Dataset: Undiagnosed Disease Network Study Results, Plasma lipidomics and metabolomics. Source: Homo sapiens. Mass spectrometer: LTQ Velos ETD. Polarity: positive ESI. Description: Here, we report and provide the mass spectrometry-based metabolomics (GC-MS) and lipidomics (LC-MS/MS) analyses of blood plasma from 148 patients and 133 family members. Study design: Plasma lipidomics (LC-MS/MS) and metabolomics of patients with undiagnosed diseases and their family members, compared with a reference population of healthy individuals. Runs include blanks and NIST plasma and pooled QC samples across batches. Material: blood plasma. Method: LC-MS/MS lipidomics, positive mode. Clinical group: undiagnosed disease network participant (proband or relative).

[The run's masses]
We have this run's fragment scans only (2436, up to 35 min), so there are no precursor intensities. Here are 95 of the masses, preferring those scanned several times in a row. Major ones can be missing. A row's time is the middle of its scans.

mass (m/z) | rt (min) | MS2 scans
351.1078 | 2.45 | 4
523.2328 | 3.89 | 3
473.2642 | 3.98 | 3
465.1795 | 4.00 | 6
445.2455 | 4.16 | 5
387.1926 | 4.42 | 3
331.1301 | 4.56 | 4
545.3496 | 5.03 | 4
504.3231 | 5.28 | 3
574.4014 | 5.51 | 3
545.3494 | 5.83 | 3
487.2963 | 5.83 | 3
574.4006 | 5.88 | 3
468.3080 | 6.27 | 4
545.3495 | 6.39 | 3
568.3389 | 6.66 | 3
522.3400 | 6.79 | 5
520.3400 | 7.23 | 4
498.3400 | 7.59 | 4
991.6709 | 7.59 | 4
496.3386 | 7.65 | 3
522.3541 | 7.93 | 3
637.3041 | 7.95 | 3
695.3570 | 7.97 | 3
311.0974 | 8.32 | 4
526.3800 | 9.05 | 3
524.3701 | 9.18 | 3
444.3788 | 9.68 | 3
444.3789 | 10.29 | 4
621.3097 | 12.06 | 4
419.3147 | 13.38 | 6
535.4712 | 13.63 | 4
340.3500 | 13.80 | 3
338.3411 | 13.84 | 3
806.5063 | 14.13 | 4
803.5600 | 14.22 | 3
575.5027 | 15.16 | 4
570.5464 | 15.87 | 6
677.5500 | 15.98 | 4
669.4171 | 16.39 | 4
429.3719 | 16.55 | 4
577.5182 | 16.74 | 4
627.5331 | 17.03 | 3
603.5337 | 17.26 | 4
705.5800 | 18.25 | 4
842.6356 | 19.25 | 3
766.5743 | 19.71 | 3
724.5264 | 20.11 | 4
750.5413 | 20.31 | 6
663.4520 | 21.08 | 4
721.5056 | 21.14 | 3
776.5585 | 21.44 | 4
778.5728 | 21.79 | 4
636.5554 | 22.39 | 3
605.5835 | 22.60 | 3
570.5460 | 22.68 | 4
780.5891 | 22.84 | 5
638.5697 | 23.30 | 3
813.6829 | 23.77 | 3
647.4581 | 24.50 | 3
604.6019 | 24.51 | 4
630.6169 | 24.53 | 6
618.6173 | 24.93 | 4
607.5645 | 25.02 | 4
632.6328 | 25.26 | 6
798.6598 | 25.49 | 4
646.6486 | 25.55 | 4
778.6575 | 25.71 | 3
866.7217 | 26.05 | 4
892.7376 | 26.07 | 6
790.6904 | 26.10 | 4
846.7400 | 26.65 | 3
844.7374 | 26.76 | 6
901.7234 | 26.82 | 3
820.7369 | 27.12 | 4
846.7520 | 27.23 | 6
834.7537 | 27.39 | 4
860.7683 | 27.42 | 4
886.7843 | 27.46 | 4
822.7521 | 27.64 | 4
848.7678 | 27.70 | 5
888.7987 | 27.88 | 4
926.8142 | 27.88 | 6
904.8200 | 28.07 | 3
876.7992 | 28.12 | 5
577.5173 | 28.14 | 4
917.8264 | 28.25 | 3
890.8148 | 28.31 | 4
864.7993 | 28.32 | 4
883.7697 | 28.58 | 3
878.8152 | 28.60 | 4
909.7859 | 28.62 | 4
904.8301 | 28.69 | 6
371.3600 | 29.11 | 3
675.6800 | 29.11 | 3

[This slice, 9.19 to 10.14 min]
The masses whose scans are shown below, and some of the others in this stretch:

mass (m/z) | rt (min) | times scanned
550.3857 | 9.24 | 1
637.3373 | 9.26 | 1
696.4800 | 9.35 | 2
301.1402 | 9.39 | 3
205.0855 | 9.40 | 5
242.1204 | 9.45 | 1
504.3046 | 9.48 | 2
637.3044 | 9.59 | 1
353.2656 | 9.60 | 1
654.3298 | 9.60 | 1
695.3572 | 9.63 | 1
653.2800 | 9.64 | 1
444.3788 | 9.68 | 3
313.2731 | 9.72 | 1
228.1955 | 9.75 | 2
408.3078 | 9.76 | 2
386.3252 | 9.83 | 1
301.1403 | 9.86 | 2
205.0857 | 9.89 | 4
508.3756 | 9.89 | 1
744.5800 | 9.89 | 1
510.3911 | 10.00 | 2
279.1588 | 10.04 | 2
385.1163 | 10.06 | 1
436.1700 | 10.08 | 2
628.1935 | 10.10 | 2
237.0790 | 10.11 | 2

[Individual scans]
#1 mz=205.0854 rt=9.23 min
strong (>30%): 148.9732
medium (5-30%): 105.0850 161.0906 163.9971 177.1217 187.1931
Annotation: Tentative composition C12H13O3+. A better scan would help confirm this. Much of the strong signal is not assigned to this ion.

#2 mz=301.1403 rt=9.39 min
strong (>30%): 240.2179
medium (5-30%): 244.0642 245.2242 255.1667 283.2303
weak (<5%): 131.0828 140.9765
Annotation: Tentative composition C16H22NaO4+. A better scan would help confirm this. Much of the strong signal is not assigned to this ion.

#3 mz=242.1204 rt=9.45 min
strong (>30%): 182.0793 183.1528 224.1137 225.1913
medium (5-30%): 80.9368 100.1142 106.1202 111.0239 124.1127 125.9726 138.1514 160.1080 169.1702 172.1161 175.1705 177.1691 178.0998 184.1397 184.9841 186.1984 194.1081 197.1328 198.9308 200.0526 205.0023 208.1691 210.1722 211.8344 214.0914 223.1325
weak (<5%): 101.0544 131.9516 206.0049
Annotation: Tentative composition C12H20NO2S+. A better scan would help confirm this. Much of the strong signal is not assigned to this ion.

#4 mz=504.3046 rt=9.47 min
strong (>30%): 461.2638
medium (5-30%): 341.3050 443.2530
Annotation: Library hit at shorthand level: LPE 18:0 | C23H48NO7P | [M+Na]+.
Annotated peaks: 461.2638 C21H43NaO7P+ | 443.2530 C21H41NaO6P+ | 341.3050 C21H41O3+

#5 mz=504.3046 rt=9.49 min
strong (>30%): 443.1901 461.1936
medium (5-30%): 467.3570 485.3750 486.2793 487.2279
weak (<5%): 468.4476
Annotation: The ion is C23H48NNaO7P+. A better scan would help confirm this. Much of the strong signal is not assigned to this ion.

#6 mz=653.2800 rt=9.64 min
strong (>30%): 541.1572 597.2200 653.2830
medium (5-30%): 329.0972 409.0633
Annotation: Mass differences fit C4H8 to 597.2200. Tentative formulas, best first: C36H40F3N2O6+, score 0.30. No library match.

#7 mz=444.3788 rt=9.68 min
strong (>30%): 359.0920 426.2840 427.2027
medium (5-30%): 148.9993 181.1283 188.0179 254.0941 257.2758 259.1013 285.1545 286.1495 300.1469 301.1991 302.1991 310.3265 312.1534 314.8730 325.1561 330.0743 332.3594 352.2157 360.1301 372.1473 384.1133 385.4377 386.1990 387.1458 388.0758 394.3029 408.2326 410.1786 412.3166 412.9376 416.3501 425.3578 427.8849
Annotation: Tentative composition C24H50N3O4+. A better scan would help confirm this. Much of the strong signal is not assigned to this ion.

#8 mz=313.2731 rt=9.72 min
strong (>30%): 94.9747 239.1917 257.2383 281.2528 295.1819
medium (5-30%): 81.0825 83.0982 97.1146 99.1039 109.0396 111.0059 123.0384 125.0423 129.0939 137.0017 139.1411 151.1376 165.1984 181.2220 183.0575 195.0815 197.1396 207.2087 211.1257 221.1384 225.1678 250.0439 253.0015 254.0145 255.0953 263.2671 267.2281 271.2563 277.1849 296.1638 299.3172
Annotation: The ion is C19H37O3+. A better scan would help confirm this. Much of the strong signal is not assigned to this ion.

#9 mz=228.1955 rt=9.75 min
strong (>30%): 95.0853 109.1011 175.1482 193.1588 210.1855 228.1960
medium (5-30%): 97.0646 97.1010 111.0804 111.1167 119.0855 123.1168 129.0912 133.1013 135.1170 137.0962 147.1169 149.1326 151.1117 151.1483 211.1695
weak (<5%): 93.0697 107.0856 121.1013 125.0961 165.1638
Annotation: The ion is C13H26NO2+. (p = 1.00).
Annotated peaks: 228.1960 C13H26NO2+ (precursor) | 211.1695 C13H23O2+ | 210.1855 C13H24NO+ | 193.1588 C13H21O+ | 175.1482 C13H19+ | 165.1638 C12H21+ | 151.1483 C11H19+ | 151.1117 C10H15O+ | 149.1326 C11H17+ | 147.1169 C11H15+ | 135.1170 C10H15+ | 133.1013 C10H13+ | 129.0912 C7H13O2+ | 125.0961 C8H13O+ | 123.1168 C9H15+ | 121.1013 C9H13+ | 119.0855 C9H11+ | 111.1167 C8H15+ | 111.0804 C7H11O+ | 109.1011 C8H13+ | 107.0856 C8H11+ | 97.1010 C7H13+ | 97.0646 C6H9O+ | 95.0853 C7H11+ | 93.0697 C7H9+

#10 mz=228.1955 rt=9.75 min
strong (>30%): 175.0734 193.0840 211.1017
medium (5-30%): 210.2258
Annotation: Tentative composition C13H26NO2+. A better scan would help confirm this. Much of the strong signal is not assigned to this ion.

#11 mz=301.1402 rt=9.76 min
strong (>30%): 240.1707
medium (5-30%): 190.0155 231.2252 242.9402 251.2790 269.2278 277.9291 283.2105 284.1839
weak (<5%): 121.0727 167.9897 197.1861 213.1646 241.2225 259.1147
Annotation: Tentative composition C16H22NaO4+. A better scan would help confirm this.

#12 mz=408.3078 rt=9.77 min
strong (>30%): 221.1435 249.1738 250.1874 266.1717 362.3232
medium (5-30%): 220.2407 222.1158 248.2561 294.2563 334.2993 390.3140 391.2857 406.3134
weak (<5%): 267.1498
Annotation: The ion is C22H43NNaO4+. Another ion of the same compound would help confirm this. Much of the strong signal is not assigned to this ion.

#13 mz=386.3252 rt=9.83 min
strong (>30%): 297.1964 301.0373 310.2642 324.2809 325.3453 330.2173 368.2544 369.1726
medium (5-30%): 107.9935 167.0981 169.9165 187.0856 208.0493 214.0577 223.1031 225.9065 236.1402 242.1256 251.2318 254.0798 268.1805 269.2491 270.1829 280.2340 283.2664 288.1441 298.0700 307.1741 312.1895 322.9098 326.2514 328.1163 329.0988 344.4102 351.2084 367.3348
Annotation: Tentative composition C22H44NO4+.

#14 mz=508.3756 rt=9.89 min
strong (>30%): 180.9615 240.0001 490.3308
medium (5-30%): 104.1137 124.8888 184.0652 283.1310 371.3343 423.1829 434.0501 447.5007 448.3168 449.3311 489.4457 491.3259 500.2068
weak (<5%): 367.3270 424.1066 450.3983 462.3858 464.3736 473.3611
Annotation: Tentative composition C26H55NO6P+.

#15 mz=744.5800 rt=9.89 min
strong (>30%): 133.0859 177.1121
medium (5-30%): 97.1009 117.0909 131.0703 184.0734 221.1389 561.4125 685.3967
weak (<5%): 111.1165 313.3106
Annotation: [M+NH4]+ of C38H78O12; a weak lead is CCCCCCCCCCCCCCCCOCCOCCOCCOCCOCCOCCOCCOCCOCCOCCOCCO or something close to it. (p = 0.61). Likely class: Organooxygen compounds.
Annotated peaks: 313.3106 C20H41O2+ | 221.1389 C10H21O5+ | 177.1121 C8H17O4+ | 133.0859 C6H13O3+ | 131.0703 C6H11O3+ | 117.0909 C6H13O2+ | 111.1165 C8H15+ | 97.1009 C7H13+

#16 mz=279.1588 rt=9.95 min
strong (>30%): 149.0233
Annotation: [M+H]+ of C16H22O4; a weak lead is Dibutyl phthalate, CCCCOC(=O)c1ccccc1C(=O)OCCCC or something close to it. (p = 0.52). Likely class: Benzene and substituted derivatives.
Annotated peaks: 149.0233 C8H5O3+

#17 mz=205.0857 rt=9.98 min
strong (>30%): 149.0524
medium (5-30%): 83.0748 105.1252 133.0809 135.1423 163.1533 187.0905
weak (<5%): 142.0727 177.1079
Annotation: Tentative composition C12H13O3+. A better scan would help confirm this. Much of the strong signal is not assigned to this ion.

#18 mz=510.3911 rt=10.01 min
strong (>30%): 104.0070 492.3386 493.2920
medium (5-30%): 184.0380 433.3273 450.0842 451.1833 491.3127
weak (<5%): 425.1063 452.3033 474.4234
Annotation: Tentative composition C26H57NO6P+. A better scan would help confirm this. Much of the strong signal is not assigned to this ion.

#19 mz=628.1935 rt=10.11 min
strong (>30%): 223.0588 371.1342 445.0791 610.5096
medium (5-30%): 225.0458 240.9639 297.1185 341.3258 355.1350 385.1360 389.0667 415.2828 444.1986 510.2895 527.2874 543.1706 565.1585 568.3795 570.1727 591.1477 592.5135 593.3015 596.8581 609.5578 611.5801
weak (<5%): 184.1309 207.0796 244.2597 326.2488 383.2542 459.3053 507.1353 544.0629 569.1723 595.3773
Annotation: Likely siloxane background ion. A better scan would help confirm this. (p = 0.93)

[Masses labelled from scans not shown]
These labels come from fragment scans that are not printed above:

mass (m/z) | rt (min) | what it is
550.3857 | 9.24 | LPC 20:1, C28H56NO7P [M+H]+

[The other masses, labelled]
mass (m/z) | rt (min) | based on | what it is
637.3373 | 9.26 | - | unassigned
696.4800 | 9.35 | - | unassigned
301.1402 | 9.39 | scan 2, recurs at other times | tentatively C16H22NaO4+ (the spectrum may be mixed) (perhaps background, or a peak's tail)
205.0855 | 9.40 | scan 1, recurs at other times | tentatively C12H13O3+ (the spectrum may be mixed) (perhaps background, or a peak's tail)
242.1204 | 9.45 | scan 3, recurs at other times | tentatively C12H20NO2S+ (the spectrum may be mixed) (perhaps background, or a peak's tail)
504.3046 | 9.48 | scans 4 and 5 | putatively LPE 18:0, C23H48NO7P [M+Na]+
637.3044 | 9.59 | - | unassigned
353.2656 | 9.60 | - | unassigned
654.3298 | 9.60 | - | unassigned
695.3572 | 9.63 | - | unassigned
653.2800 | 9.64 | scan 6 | unassigned
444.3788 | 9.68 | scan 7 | tentatively C24H50N3O4+ (the spectrum may be mixed)
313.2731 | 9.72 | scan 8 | probably C19H37O3+ (the spectrum may be mixed)
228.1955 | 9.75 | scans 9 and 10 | C13H26NO2+
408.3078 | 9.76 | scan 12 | probably C22H43NNaO4+ (the spectrum may be mixed)
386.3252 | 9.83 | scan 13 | tentatively C22H44NO4+
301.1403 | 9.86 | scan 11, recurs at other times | tentatively C16H22NaO4+ (perhaps background, or a peak's tail)
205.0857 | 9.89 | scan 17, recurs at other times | tentatively C12H13O3+ (the spectrum may be mixed) (perhaps background, or a peak's tail)
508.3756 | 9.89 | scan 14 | tentatively C26H55NO6P+
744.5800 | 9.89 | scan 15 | tentatively CCCCCCCCCCCCCCCCOCCOCCOCCOCCOCCOCCOCCOCCOCCOCCOCCO or an isomer, C38H78O12 [M+NH4]+, usually a lab contaminant
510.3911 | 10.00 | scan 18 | tentatively C26H57NO6P+ (the spectrum may be mixed)
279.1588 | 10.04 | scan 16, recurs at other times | tentatively Dibutyl phthalate or an isomer, C16H22O4 [M+H]+, usually a lab contaminant (perhaps background, or a peak's tail)
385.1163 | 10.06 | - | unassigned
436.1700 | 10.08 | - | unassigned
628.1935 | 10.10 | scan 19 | probably a siloxane background ion
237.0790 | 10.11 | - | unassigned